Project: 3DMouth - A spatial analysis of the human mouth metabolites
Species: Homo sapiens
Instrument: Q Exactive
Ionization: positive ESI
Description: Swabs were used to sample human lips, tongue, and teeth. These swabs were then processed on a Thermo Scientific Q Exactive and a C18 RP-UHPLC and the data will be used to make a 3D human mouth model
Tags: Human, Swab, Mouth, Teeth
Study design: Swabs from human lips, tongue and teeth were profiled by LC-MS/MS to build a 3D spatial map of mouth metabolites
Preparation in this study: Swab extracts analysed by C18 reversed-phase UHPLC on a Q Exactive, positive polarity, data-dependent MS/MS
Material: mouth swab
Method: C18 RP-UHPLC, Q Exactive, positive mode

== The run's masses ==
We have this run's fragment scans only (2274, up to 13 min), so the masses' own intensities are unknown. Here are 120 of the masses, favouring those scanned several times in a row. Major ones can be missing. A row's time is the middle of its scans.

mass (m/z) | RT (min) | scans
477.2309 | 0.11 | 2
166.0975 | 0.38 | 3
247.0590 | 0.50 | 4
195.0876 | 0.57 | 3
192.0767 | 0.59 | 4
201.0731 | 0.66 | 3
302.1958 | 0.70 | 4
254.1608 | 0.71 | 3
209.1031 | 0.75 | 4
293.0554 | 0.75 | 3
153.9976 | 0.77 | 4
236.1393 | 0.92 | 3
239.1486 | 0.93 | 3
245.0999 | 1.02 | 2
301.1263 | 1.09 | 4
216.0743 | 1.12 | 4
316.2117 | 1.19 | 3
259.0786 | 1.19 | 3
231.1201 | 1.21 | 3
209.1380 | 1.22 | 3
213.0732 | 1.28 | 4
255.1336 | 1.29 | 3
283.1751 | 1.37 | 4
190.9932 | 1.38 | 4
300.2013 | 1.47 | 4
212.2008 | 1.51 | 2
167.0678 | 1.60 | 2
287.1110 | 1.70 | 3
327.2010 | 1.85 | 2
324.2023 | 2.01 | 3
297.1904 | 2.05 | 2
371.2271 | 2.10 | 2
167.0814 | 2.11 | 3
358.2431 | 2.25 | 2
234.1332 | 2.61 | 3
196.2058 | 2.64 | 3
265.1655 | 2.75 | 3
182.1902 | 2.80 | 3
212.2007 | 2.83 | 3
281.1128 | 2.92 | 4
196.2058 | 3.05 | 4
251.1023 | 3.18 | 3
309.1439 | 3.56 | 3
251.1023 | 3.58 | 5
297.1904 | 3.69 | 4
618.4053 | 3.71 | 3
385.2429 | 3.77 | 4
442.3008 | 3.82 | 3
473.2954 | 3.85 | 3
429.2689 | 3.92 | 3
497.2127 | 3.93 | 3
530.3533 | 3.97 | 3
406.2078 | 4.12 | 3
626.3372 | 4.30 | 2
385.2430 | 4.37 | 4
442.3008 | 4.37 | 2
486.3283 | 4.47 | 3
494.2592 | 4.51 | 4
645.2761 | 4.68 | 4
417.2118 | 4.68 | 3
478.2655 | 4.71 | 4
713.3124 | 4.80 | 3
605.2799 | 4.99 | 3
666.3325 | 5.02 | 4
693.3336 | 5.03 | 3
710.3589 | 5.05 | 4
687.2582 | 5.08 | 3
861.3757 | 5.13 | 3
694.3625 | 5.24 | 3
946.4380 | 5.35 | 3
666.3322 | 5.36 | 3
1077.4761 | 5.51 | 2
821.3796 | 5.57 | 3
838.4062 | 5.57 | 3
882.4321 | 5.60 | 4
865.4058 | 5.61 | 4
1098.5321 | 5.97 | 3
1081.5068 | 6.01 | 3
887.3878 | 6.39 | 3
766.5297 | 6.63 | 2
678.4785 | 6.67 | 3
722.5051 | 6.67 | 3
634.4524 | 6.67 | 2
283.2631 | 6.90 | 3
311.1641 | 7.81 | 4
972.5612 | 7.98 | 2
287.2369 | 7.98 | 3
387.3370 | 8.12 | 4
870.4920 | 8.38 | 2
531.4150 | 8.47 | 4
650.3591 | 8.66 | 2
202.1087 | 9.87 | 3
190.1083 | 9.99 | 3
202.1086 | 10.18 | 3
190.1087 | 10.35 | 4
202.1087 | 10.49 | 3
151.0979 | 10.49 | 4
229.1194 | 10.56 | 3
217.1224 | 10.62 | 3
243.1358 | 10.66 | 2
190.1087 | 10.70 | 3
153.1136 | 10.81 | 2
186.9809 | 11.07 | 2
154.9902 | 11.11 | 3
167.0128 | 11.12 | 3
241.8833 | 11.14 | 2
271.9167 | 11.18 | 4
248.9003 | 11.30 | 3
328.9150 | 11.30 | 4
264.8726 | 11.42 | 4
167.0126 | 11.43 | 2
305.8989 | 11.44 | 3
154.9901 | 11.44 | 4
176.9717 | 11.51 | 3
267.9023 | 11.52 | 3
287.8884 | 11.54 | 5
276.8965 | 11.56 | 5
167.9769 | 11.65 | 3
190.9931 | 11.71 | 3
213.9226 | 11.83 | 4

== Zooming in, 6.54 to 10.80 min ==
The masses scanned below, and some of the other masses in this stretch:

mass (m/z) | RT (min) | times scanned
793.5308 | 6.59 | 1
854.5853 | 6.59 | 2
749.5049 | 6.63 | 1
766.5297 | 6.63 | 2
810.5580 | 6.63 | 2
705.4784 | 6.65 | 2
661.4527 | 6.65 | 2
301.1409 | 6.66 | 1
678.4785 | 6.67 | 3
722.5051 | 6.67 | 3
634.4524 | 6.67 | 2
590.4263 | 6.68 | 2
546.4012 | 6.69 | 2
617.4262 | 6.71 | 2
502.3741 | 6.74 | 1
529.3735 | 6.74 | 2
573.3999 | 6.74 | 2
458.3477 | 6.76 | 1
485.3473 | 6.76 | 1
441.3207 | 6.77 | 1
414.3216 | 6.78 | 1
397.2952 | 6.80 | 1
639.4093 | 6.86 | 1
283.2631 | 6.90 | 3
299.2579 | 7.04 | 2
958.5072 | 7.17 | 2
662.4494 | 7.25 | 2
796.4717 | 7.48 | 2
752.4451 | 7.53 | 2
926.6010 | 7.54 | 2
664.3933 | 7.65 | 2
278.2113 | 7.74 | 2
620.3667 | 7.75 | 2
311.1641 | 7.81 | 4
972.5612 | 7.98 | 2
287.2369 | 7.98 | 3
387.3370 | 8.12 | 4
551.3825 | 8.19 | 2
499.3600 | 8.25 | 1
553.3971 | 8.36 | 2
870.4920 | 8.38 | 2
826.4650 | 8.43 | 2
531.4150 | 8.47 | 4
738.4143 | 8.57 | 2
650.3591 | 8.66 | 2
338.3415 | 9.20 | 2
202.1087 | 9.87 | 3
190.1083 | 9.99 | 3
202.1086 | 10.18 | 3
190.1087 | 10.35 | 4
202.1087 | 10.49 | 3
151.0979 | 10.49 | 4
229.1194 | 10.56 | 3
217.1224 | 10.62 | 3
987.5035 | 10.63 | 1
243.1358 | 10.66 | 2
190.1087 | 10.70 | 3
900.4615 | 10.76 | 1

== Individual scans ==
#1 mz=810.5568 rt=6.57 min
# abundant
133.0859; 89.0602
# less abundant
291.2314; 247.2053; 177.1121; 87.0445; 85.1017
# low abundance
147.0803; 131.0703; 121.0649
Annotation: Tentatively CCCCCCCCCc1ccc(OCCOCCOCCOCCOCCOCCOCCOCCOCCOCCOCCOCCOCCO)cc1 or a related isomer (C41H76O14, [M+NH4]+). Confidence 0.52. Likely class: Phenol ethers.
Assigned peaks: m/z 291.2314 C19H31O2+; m/z 247.2053 C17H27O+; m/z 177.1121 C8H17O4+; m/z 147.0803 C10H11O+; m/z 131.0703 C6H11O3+; m/z 121.0649 C8H9O+; m/z 89.0602 C4H9O2+; m/z 87.0445 C4H7O2+; m/z 85.1017 C6H13+
Chance of each structure for C41H76O14 [M+NH4]+: CCCCCCCCCc1ccc(OCCOCCOCCOCCOCCOCCOCCOCCOCCOCCOCCOCCOCCO)cc1 (0.23); CCCCCCC(C)(C)c1ccc(OCCOCCOCCOCCOCCOCCOCCOCCOCCOCCOCCOCCOCCO)cc1 (0.05); CCC(C)CCC(CC)c1ccc(OCCOCCOCCOCCOCCOCCOCCOCCOCCOCCOCCOCCOCCO)cc1 (0.05); CCCCCC(C)(CC)c1ccc(OCCOCCOCCOCCOCCOCCOCCOCCOCCOCCOCCOCCOCCO)cc1 (0.03); other (0.64)

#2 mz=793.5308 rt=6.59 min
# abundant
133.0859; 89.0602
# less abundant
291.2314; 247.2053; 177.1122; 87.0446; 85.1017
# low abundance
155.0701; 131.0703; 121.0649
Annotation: Comes out with scan 1, and together they fit one molecule, C41H76O14, as [M+NH4]+ there and [M+H]+ here. Tentatively CCCCCCCCCc1ccc(OCCOCCOCCOCCOCCOCCOCCOCCOCCOCCOCCOCCOCCO)cc1 or a related isomer (C41H76O14, [M+H]+). Confidence 0.52. Likely class: Phenol ethers.
Assigned peaks: m/z 291.2314 C19H31O2+; m/z 247.2053 C17H27O+; m/z 177.1122 C8H17O4+; m/z 131.0703 C6H11O3+; m/z 121.0649 C8H9O+; m/z 89.0602 C4H9O2+; m/z 87.0446 C4H7O2+; m/z 85.1017 C6H13+
Chance of each structure for C41H76O14 [M+H]+: CCCCCCCCCc1ccc(OCCOCCOCCOCCOCCOCCOCCOCCOCCOCCOCCOCCOCCO)cc1 (0.31); CCC(C)CCC(CC)c1ccc(OCCOCCOCCOCCOCCOCCOCCOCCOCCOCCOCCOCCOCCO)cc1 (0.05); CCCCCCC(C)(C)c1ccc(OCCOCCOCCOCCOCCOCCOCCOCCOCCOCCOCCOCCOCCO)cc1 (0.03); other (0.61)

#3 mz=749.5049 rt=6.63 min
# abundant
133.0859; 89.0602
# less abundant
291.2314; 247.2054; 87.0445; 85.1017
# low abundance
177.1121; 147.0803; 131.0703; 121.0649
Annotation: Tentatively CCCCCCCCCc1ccc(OCCOCCOCCOCCOCCOCCOCCOCCOCCOCCOCCOCCO)cc1 or a related isomer (C39H72O13, [M+H]+). Confidence 0.52. Likely class: Phenol ethers.
Assigned peaks: m/z 291.2314 C19H31O2+; m/z 247.2054 C17H27O+; m/z 177.1121 C8H17O4+; m/z 147.0803 C10H11O+; m/z 131.0703 C6H11O3+; m/z 121.0649 C8H9O+; m/z 89.0602 C4H9O2+; m/z 87.0445 C4H7O2+; m/z 85.1017 C6H13+
Chance of each structure for C39H72O13 [M+H]+: CCCCCCCCCc1ccc(OCCOCCOCCOCCOCCOCCOCCOCCOCCOCCOCCOCCO)cc1 (0.38); other (0.62)

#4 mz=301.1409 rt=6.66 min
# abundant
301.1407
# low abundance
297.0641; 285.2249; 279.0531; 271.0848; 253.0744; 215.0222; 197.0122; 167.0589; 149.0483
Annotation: Ion formula probably C16H22NaO4+. This scan alone may not settle the call.

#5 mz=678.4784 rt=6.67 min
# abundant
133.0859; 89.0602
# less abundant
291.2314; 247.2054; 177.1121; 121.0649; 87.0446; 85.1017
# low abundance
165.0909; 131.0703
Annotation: Tentatively CCCCCCCCCc1ccc(OCCOCCOCCOCCOCCOCCOCCOCCOCCOCCO)cc1 or a related isomer (C35H64O11, [M+NH4]+). Confidence 0.52. Likely class: Phenol ethers.
Assigned peaks: m/z 291.2314 C19H31O2+; m/z 247.2054 C17H27O+; m/z 177.1121 C8H17O4+; m/z 165.0909 C10H13O2+; m/z 131.0703 C6H11O3+; m/z 121.0649 C8H9O+; m/z 89.0602 C4H9O2+; m/z 87.0446 C4H7O2+; m/z 85.1017 C6H13+
Chance of each structure for C35H64O11 [M+NH4]+: CCCCCCCCCc1ccc(OCCOCCOCCOCCOCCOCCOCCOCCOCCOCCO)cc1 (0.18); CCCCCCC(C)(C)c1ccc(OCCOCCOCCOCCOCCOCCOCCOCCOCCOCCO)cc1 (0.14); CC(C)CC(C)CC(C)c1ccc(OCCOCCOCCOCCOCCOCCOCCOCCOCCOCCO)cc1 (0.06); other (0.62)

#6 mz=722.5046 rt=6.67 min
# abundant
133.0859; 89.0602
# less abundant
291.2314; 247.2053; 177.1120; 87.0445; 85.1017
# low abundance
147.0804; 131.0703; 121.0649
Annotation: Tentatively CCCCCCCCCc1ccc(OCCOCCOCCOCCOCCOCCOCCOCCOCCOCCOCCO)cc1 or a related isomer (C37H68O12, [M+NH4]+). Confidence 0.52. Likely class: Phenol ethers.
Assigned peaks: m/z 291.2314 C19H31O2+; m/z 247.2053 C17H27O+; m/z 177.1120 C8H17O4+; m/z 147.0804 C10H11O+; m/z 131.0703 C6H11O3+; m/z 121.0649 C8H9O+; m/z 89.0602 C4H9O2+; m/z 87.0445 C4H7O2+; m/z 85.1017 C6H13+
Chance of each structure for C37H68O12 [M+NH4]+: CCCCCCCCCc1ccc(OCCOCCOCCOCCOCCOCCOCCOCCOCCOCCOCCO)cc1 (0.34); CCCCCCC(C)(C)c1ccc(OCCOCCOCCOCCOCCOCCOCCOCCOCCOCCOCCO)cc1 (0.09); CCC(C)CCC(CC)c1ccc(OCCOCCOCCOCCOCCOCCOCCOCCOCCOCCOCCO)cc1 (0.04); other (0.53)

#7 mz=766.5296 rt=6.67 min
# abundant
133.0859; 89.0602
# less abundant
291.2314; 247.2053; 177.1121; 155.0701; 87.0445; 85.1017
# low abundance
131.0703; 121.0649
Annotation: Appears at about the same time as scan 3, and the two masses fit one molecule, C39H72O13, as [M+H]+ there and [M+NH4]+ here. Tentatively CCCCCCCCCc1ccc(OCCOCCOCCOCCOCCOCCOCCOCCOCCOCCOCCOCCO)cc1 or a related isomer (C39H72O13, [M+NH4]+). Confidence 0.52.
Assigned peaks: m/z 291.2314 C19H31O2+; m/z 247.2053 C17H27O+; m/z 177.1121 C8H17O4+; m/z 131.0703 C6H11O3+; m/z 121.0649 C8H9O+; m/z 89.0602 C4H9O2+; m/z 87.0445 C4H7O2+; m/z 85.1017 C6H13+
Chance of each structure for C39H72O13 [M+NH4]+: CCCCCCCCCc1ccc(OCCOCCOCCOCCOCCOCCOCCOCCOCCOCCOCCOCCO)cc1 (0.33); CCCCCCC(C)(C)c1ccc(OCCOCCOCCOCCOCCOCCOCCOCCOCCOCCOCCOCCO)cc1 (0.04); other (0.63)

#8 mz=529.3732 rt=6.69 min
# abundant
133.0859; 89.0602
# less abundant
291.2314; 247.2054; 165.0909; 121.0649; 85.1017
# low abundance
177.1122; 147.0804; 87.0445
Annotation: C29H53O8+; most likely C29H52O8 as [M+H]+. No structure assigned. Confidence 0.99.
Assigned peaks: m/z 291.2314 C19H31O2+; m/z 247.2054 C17H27O+; m/z 165.0909 C10H13O2+; m/z 147.0804 C10H11O+; m/z 121.0649 C8H9O+; m/z 87.0445 C4H7O2+; m/z 85.1017 C6H13+
Chance of each structure for C29H52O8 [M+H]+: CCCCCCCCCc1ccc(OCCOCCOCCOCCOCCOCCOCCO)cc1 (0.22); CCCCCCC(C)(C)c1ccc(OCCOCCOCCOCCOCCOCCOCCO)cc1 (0.15); other (0.63)

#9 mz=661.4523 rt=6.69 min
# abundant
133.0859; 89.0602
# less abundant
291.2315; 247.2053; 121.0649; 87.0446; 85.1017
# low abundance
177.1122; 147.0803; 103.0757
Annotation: Appears at about the same time as scan 5, and together they fit one molecule, C35H64O11, as [M+NH4]+ there and [M+H]+ here. Tentatively CCCCCCCCCc1ccc(OCCOCCOCCOCCOCCOCCOCCOCCOCCOCCO)cc1 or a related isomer (C35H64O11, [M+H]+). Confidence 0.52.
Assigned peaks: m/z 291.2315 C19H31O2+; m/z 247.2053 C17H27O+; m/z 177.1122 C8H17O4+; m/z 147.0803 C10H11O+; m/z 121.0649 C8H9O+; m/z 103.0757 C5H11O2+; m/z 89.0602 C4H9O2+; m/z 87.0446 C4H7O2+; m/z 85.1017 C6H13+
Chance of each structure for C35H64O11 [M+H]+: CCCCCCCCCc1ccc(OCCOCCOCCOCCOCCOCCOCCOCCOCCOCCO)cc1 (0.28); CC(C)C(C)CC(C)(C)c1ccc(OCCOCCOCCOCCOCCOCCOCCOCCOCCOCCO)cc1 (0.07); CCCCCCC(C)(C)c1ccc(OCCOCCOCCOCCOCCOCCOCCOCCOCCOCCO)cc1 (0.03); CCC(C)CCC(CC)c1ccc(OCCOCCOCCOCCOCCOCCOCCOCCOCCOCCO)cc1 (0.03); CC(C)CCCCCCc1ccc(OCCOCCOCCOCCOCCOCCOCCOCCOCCOCCO)cc1 (0.03); other (0.56)

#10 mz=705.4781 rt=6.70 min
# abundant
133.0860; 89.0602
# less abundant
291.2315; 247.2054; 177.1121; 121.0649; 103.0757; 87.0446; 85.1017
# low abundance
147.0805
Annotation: Appears at about the same time as scan 6, and the two masses fit one molecule, C37H68O12, as [M+NH4]+ there and [M+H]+ here. Tentatively CCCCCCCCCc1ccc(OCCOCCOCCOCCOCCOCCOCCOCCOCCOCCOCCO)cc1 or a related isomer (C37H68O12, [M+H]+). Confidence 0.52. Likely class: Phenol ethers.
Assigned peaks: m/z 291.2315 C19H31O2+; m/z 247.2054 C17H27O+; m/z 177.1121 C8H17O4+; m/z 147.0805 C10H11O+; m/z 121.0649 C8H9O+; m/z 103.0757 C5H11O2+; m/z 89.0602 C4H9O2+; m/z 87.0446 C4H7O2+; m/z 85.1017 C6H13+
Chance of each structure for C37H68O12 [M+H]+: CCCCCCCCCc1ccc(OCCOCCOCCOCCOCCOCCOCCOCCOCCOCCOCCO)cc1 (0.38); CCCCCCC(C)(C)c1ccc(OCCOCCOCCOCCOCCOCCOCCOCCOCCOCCOCCO)cc1 (0.04); CCC(C)CCC(CC)c1ccc(OCCOCCOCCOCCOCCOCCOCCOCCOCCOCCOCCO)cc1 (0.03); other (0.55)

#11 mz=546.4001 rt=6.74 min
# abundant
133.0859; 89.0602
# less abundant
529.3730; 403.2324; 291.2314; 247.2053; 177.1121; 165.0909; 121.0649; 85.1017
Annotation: Elutes with scan 8, and the two masses fit one molecule, C29H52O8, as [M+H]+ there and [M+NH4]+ here. Tentatively CCCCCCCCCc1ccc(OCCOCCOCCOCCOCCOCCOCCO)cc1 or a related isomer (C29H52O8, [M+NH4]+). Confidence 0.52. Likely class: Benzene and substituted derivatives.
Assigned peaks: m/z 529.3730 C29H53O8+ (loss of NH3); m/z 403.2324 C20H35O8+ (loss of C9H21N); m/z 291.2314 C19H31O2+; m/z 247.2053 C17H27O+; m/z 165.0909 C10H13O2+; m/z 121.0649 C8H9O+; m/z 85.1017 C6H13+
Chance of each structure for C29H52O8 [M+NH4]+: CCCCCCCCCc1ccc(OCCOCCOCCOCCOCCOCCOCCO)cc1 (0.22); CCCCCCC(C)(C)c1ccc(OCCOCCOCCOCCOCCOCCOCCO)cc1 (0.18); other (0.60)

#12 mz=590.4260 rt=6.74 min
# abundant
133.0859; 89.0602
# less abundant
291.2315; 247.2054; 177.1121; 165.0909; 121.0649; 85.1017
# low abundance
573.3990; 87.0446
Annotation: Tentatively CCCCCCCCCc1ccc(OCCOCCOCCOCCOCCOCCOCCOCCO)cc1 or a related isomer (C31H56O9, [M+NH4]+). Confidence 0.52. Likely class: Phenol ethers.
Assigned peaks: m/z 573.3990 C31H57O9+ (loss of NH3); m/z 291.2315 C19H31O2+; m/z 247.2054 C17H27O+; m/z 165.0909 C10H13O2+; m/z 121.0649 C8H9O+; m/z 87.0446 C4H7O2+; m/z 85.1017 C6H13+
Chance of each structure for C31H56O9 [M+NH4]+: CCCCCCCCCc1ccc(OCCOCCOCCOCCOCCOCCOCCOCCO)cc1 (0.30); CCCCCCC(C)(C)c1ccc(OCCOCCOCCOCCOCCOCCOCCOCCO)cc1 (0.20); other (0.50)

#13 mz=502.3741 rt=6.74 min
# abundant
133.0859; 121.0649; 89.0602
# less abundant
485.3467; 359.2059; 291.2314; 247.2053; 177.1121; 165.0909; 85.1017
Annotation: C27H52NO7+; most likely C27H48O7 as [M+NH4]+. No structure assigned. Confidence 0.99. Likely class: Benzene and substituted derivatives.
Assigned peaks: m/z 485.3467 C27H49O7+ (loss of NH3); m/z 359.2059 C18H31O7+ (loss of C9H21N); m/z 247.2053 C17H27O+; m/z 165.0909 C10H13O2+; m/z 121.0649 C8H9O+; m/z 85.1017 C6H13+
Chance of each structure for C27H48O7 [M+NH4]+: CCCCCCC(C)(C)c1ccc(OCCOCCOCCOCCOCCOCCO)cc1 (0.21); CCCCCCCCCc1ccc(OCCOCCOCCOCCOCCOCCO)cc1 (0.14); other (0.65)

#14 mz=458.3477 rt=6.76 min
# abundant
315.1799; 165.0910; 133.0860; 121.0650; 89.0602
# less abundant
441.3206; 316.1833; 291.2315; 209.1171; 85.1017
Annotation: C25H48NO6+; most likely C25H44O6 as [M+NH4]+. No structure assigned. Confidence 0.99. Likely class: Benzene and substituted derivatives.
Assigned peaks: m/z 441.3206 C25H45O6+ (loss of NH3); m/z 315.1799 C16H27O6+ (loss of C9H21N); m/z 209.1171 C12H17O3+; m/z 165.0910 C10H13O2+; m/z 121.0650 C8H9O+; m/z 85.1017 C6H13+
Chance of each structure for C25H44O6 [M+NH4]+: CCCCCCC(C)(C)c1ccc(OCCOCCOCCOCCOCCO)cc1 (0.28); CCCCCCCCCc1ccc(OCCOCCOCCOCCOCCO)cc1 (0.14); other (0.58)

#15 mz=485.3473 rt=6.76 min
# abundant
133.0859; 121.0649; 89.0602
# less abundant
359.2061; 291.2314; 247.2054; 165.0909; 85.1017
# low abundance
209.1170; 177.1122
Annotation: Elutes with scan 13, and the two masses fit one molecule, C27H48O7, as [M+NH4]+ there and [M+H]+ here. Tentatively CCCCCCCCCc1ccc(OCCOCCOCCOCCOCCOCCO)cc1 or a related isomer (C27H48O7, [M+H]+). Confidence 0.51. Likely class: Benzene and substituted derivatives.
Assigned peaks: m/z 359.2061 C18H31O7+ (loss of C9H18); m/z 291.2314 C19H31O2+ (loss of C8H18O5); m/z 247.2054 C17H27O+; m/z 209.1170 C12H17O3+; m/z 165.0909 C10H13O2+; m/z 121.0649 C8H9O+; m/z 85.1017 C6H13+
Chance of each structure for C27H48O7 [M+H]+: CCCCCCCCCc1ccc(OCCOCCOCCOCCOCCOCCO)cc1 (0.12); CCCCCCC(C)(C)c1ccc(OCCOCCOCCOCCOCCOCCO)cc1 (0.12); other (0.76)

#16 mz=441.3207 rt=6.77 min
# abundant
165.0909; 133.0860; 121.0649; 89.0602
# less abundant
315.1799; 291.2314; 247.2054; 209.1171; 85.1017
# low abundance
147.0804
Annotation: Elutes with scan 14, and together they fit one molecule, C25H44O6, as [M+NH4]+ there and [M+H]+ here. So this ion is probably C25H45O6+.
Assigned peaks: m/z 315.1799 C16H27O6+ (loss of C9H18); m/z 291.2314 C19H31O2+ (loss of C6H14O4); m/z 247.2054 C17H27O+ (loss of C8H18O5); m/z 209.1171 C12H17O3+; m/z 165.0909 C10H13O2+; m/z 147.0804 C10H11O+; m/z 121.0649 C8H9O+; m/z 85.1017 C6H13+
Chance of each structure for C25H44O6 [M+H]+: CCCCCCC(C)(C)c1ccc(OCCOCCOCCOCCOCCO)cc1 (0.23); CCCCCCCCCc1ccc(OCCOCCOCCOCCOCCO)cc1 (0.22); other (0.55)

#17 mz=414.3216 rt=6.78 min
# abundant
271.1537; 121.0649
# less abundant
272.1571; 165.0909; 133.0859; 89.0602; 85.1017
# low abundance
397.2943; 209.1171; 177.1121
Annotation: C23H44NO5+; most likely C23H40O5 as [M+NH4]+. No structure assigned. Confidence 0.99.
Assigned peaks: m/z 397.2943 C23H41O5+ (loss of NH3); m/z 271.1537 C14H23O5+ (loss of C9H21N); m/z 209.1171 C12H17O3+; m/z 165.0909 C10H13O2+; m/z 121.0649 C8H9O+; m/z 85.1017 C6H13+

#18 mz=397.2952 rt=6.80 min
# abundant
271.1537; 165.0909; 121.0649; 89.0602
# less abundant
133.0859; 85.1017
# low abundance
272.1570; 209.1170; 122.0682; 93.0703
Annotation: Appears at about the same time as scan 17, and together they fit one molecule, C23H40O5, as [M+NH4]+ there and [M+H]+ here. That would make the ion C23H41O5+.
Assigned peaks: m/z 271.1537 C14H23O5+ (loss of C9H18); m/z 209.1170 C12H17O3+ (loss of C11H24O2); m/z 165.0909 C10H13O2+; m/z 121.0649 C8H9O+; m/z 93.0703 C7H9+; m/z 85.1017 C6H13+
Chance of each structure for C23H40O5 [M+H]+: CCCCCCC(C)(C)c1ccc(OCCOCCOCCOCCO)cc1 (0.25); nonoxynol 4, CCCCCCCCCc1ccc(OCCOCCOCCOCCO)cc1 (0.19); other (0.56)

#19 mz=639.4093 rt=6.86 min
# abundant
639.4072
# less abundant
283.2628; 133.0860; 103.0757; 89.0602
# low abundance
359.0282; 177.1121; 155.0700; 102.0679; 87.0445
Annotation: Tentatively Nonoxynol-9, CCCCCCCCCc1ccc(OCCOCCOCCOCCOCCOCCOCCOCCOCCO)cc1 or a related isomer (C33H60O10, [M+Na]+). Another ion of the same compound would help confirm this. Confidence 0.53.
Assigned peaks: m/z 639.4072 C33H60NaO10+ precursor; m/z 283.2628 C18H35O2+; m/z 177.1121 C8H17O4+; m/z 103.0757 C5H11O2+; m/z 89.0602 C4H9O2+; m/z 87.0445 C4H7O2+

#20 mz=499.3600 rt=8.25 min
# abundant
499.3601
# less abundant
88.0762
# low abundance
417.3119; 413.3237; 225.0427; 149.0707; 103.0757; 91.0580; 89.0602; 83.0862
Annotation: Fragments with one fitting formula: 89.0602 C4H9O2+, 88.0762 C4H10NO+, 83.0862 C6H11+. Often a marker: 89.0602 (polyethylene glycol unit); isomers are possible.

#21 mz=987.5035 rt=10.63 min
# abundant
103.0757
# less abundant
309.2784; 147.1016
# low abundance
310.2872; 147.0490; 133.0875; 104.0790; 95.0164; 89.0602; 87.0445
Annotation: Fragments with one fitting formula: 89.0602 C4H9O2+, 87.0445 C4H7O2+.

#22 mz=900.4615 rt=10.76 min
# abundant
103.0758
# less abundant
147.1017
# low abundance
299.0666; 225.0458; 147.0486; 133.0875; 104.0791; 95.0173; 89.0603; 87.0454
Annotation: Fragments with one fitting formula: 103.0758 C5H11O2+, 89.0603 C4H9O2+.

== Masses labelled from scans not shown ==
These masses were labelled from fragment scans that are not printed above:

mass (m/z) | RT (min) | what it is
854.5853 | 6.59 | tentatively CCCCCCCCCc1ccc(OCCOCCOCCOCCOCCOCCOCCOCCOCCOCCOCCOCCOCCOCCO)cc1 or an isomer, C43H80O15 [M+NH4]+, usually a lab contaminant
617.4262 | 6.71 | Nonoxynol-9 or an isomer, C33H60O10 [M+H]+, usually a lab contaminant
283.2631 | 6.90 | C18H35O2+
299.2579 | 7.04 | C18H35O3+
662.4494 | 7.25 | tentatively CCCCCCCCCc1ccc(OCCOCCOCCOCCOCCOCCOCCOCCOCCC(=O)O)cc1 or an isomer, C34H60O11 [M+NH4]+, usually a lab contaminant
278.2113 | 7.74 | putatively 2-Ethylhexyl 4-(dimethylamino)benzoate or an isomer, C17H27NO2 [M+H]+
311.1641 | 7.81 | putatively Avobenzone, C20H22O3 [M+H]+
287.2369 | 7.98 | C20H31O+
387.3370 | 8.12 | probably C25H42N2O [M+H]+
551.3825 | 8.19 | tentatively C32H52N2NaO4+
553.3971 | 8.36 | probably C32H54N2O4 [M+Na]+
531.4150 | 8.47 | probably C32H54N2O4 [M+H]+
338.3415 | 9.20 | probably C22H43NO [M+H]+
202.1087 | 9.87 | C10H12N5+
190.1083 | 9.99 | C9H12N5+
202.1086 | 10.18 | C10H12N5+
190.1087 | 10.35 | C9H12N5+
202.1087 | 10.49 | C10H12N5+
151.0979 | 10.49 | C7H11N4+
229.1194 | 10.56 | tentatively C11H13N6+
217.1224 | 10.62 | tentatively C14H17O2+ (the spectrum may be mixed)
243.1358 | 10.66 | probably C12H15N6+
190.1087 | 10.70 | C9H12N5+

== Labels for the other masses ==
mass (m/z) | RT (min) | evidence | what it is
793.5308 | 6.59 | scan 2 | tentatively CCCCCCCCCc1ccc(OCCOCCOCCOCCOCCOCCOCCOCCOCCOCCOCCOCCOCCO)cc1 or an isomer, C41H76O14 [M+H]+, usually a lab contaminant
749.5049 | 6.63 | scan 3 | tentatively CCCCCCCCCc1ccc(OCCOCCOCCOCCOCCOCCOCCOCCOCCOCCOCCOCCO)cc1 or an isomer, C39H72O13 [M+H]+, usually a lab contaminant
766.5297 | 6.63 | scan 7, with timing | probably [M+NH4]+ of the molecule that gives 749.5049 (C39H72O13), usually a lab contaminant
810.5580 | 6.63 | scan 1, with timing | probably [M+NH4]+ of the molecule that gives 793.5308 (C41H76O14), usually a lab contaminant
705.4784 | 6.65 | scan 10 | tentatively CCCCCCCCCc1ccc(OCCOCCOCCOCCOCCOCCOCCOCCOCCOCCOCCO)cc1 or an isomer, C37H68O12 [M+H]+, usually a lab contaminant
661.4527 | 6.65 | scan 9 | tentatively CCCCCCCCCc1ccc(OCCOCCOCCOCCOCCOCCOCCOCCOCCOCCO)cc1 or an isomer, C35H64O11 [M+H]+, usually a lab contaminant
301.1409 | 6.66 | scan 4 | tentatively C16H22NaO4+
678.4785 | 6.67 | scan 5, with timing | probably [M+NH4]+ of the molecule that gives 661.4527 (C35H64O11), usually a lab contaminant
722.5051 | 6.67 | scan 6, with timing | probably [M+NH4]+ of the molecule that gives 705.4784 (C37H68O12), usually a lab contaminant
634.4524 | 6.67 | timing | probably [M+NH4]+ of the molecule that gives 617.4262 (Nonoxynol-9 or an isomer), usually a lab contaminant
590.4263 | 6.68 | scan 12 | tentatively CCCCCCCCCc1ccc(OCCOCCOCCOCCOCCOCCOCCOCCO)cc1 or an isomer, C31H56O9 [M+NH4]+, usually a lab contaminant
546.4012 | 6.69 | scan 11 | tentatively CCCCCCCCCc1ccc(OCCOCCOCCOCCOCCOCCOCCO)cc1 or an isomer, C29H52O8 [M+NH4]+, usually a lab contaminant
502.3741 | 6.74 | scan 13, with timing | probably [M+NH4]+ of the molecule that gives 485.3473 (tentatively CCCCCCCCCc1ccc(OCCOCCOCCOCCOCCOCCO)cc1 or an isomer), usually a lab contaminant
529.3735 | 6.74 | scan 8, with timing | probably [M+H]+ of the molecule that gives 546.4012 (tentatively CCCCCCCCCc1ccc(OCCOCCOCCOCCOCCOCCOCCO)cc1 or an isomer), usually a lab contaminant
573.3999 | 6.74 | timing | probably [M+H]+ of the molecule that gives 590.4263 (tentatively CCCCCCCCCc1ccc(OCCOCCOCCOCCOCCOCCOCCOCCO)cc1 or an isomer), usually a lab contaminant
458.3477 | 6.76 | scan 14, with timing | probably [M+NH4]+ of the molecule that gives 441.3207 (C25H44O6), in a PEG-type series, so probably a contaminant
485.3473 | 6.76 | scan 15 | tentatively CCCCCCCCCc1ccc(OCCOCCOCCOCCOCCOCCO)cc1 or an isomer, C27H48O7 [M+H]+, usually a lab contaminant
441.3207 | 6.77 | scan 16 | probably C25H44O6 [M+H]+, in a PEG-type series, so probably a contaminant
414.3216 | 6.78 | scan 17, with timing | probably [M+NH4]+ of the molecule that gives 397.2952 (C23H40O5), in a PEG-type series, so probably a contaminant
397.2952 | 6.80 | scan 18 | probably C23H40O5 [M+H]+, in a PEG-type series, so probably a contaminant
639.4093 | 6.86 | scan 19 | tentatively Nonoxynol-9 or an isomer, C33H60O10 [M+Na]+, usually a lab contaminant
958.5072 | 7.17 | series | probably a PEG-type polymer or detergent, one of a series 44.026 Da apart in neutral mass
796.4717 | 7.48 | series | probably a PEG-type polymer or detergent, one of a series 44.026 Da apart in neutral mass
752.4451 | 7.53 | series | probably a PEG-type polymer or detergent, one of a series 44.026 Da apart in neutral mass
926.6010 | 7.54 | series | probably a PEG-type polymer or detergent, one of a series 44.026 Da apart in neutral mass
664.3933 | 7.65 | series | probably a PEG-type polymer or detergent, one of a series 44.026 Da apart in neutral mass
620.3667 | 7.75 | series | probably a PEG-type polymer or detergent, one of a series 44.026 Da apart in neutral mass
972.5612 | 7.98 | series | probably a PEG-type polymer or detergent, one of a series 44.026 Da apart in neutral mass
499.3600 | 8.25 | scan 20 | not assigned
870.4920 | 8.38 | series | probably a PEG-type polymer or detergent, one of a series 44.026 Da apart in neutral mass
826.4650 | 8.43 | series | probably a PEG-type polymer or detergent, one of a series 44.026 Da apart in neutral mass
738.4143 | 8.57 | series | probably a PEG-type polymer or detergent, one of a series 44.026 Da apart in neutral mass
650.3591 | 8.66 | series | probably a PEG-type polymer or detergent, one of a series 44.026 Da apart in neutral mass
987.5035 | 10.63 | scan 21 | not assigned
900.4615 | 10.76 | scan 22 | not assigned

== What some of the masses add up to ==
- At 6.59 min, 2 masses probably come from one molecule, tentatively CCCCCCCCCc1ccc(OCCOCCOCCOCCOCCOCCOCCOCCOCCOCCOCCOCCOCCO)cc1 or an isomer (C41H76O14), usually a lab contaminant: 793.5308 [M+H]+ and 810.5580 [M+NH4]+.
- At 6.63 min, 2 masses probably come from one molecule, tentatively CCCCCCCCCc1ccc(OCCOCCOCCOCCOCCOCCOCCOCCOCCOCCOCCOCCO)cc1 or an isomer (C39H72O13), usually a lab contaminant: 749.5049 [M+H]+ and 766.5297 [M+NH4]+.
- At 6.65 min, 2 masses probably come from one molecule, tentatively CCCCCCCCCc1ccc(OCCOCCOCCOCCOCCOCCOCCOCCOCCOCCOCCO)cc1 or an isomer (C37H68O12), usually a lab contaminant: 705.4784 [M+H]+ and 722.5051 [M+NH4]+.
- At 6.65 min, 2 masses probably come from one molecule, tentatively CCCCCCCCCc1ccc(OCCOCCOCCOCCOCCOCCOCCOCCOCCOCCO)cc1 or an isomer (C35H64O11), usually a lab contaminant: 661.4527 [M+H]+ and 678.4785 [M+NH4]+.
- At 6.68 min, 2 masses probably come from one molecule, tentatively CCCCCCCCCc1ccc(OCCOCCOCCOCCOCCOCCOCCOCCO)cc1 or an isomer (C31H56O9), usually a lab contaminant: 590.4263 [M+NH4]+ and 573.3999 [M+H]+.
- At 6.69 min, 2 masses probably come from one molecule, tentatively CCCCCCCCCc1ccc(OCCOCCOCCOCCOCCOCCOCCO)cc1 or an isomer (C29H52O8), usually a lab contaminant: 546.4012 [M+NH4]+ and 529.3735 [M+H]+.
- At 6.71 min, 2 masses probably come from one molecule, Nonoxynol-9 or an isomer (C33H60O10), usually a lab contaminant: 617.4262 [M+H]+ and 634.4524 [M+NH4]+.
- At 6.76 min, 2 masses probably come from one molecule, tentatively CCCCCCCCCc1ccc(OCCOCCOCCOCCOCCOCCO)cc1 or an isomer (C27H48O7), usually a lab contaminant: 485.3473 [M+H]+ and 502.3741 [M+NH4]+.
- At 6.77 min, 2 masses probably come from one molecule, C25H44O6, in a PEG-type series, so probably a contaminant: 441.3207 [M+H]+ and 458.3477 [M+NH4]+.
- At 6.80 min, 2 masses probably come from one molecule, C23H40O5, in a PEG-type series, so probably a contaminant: 397.2952 [M+H]+ and 414.3216 [M+NH4]+.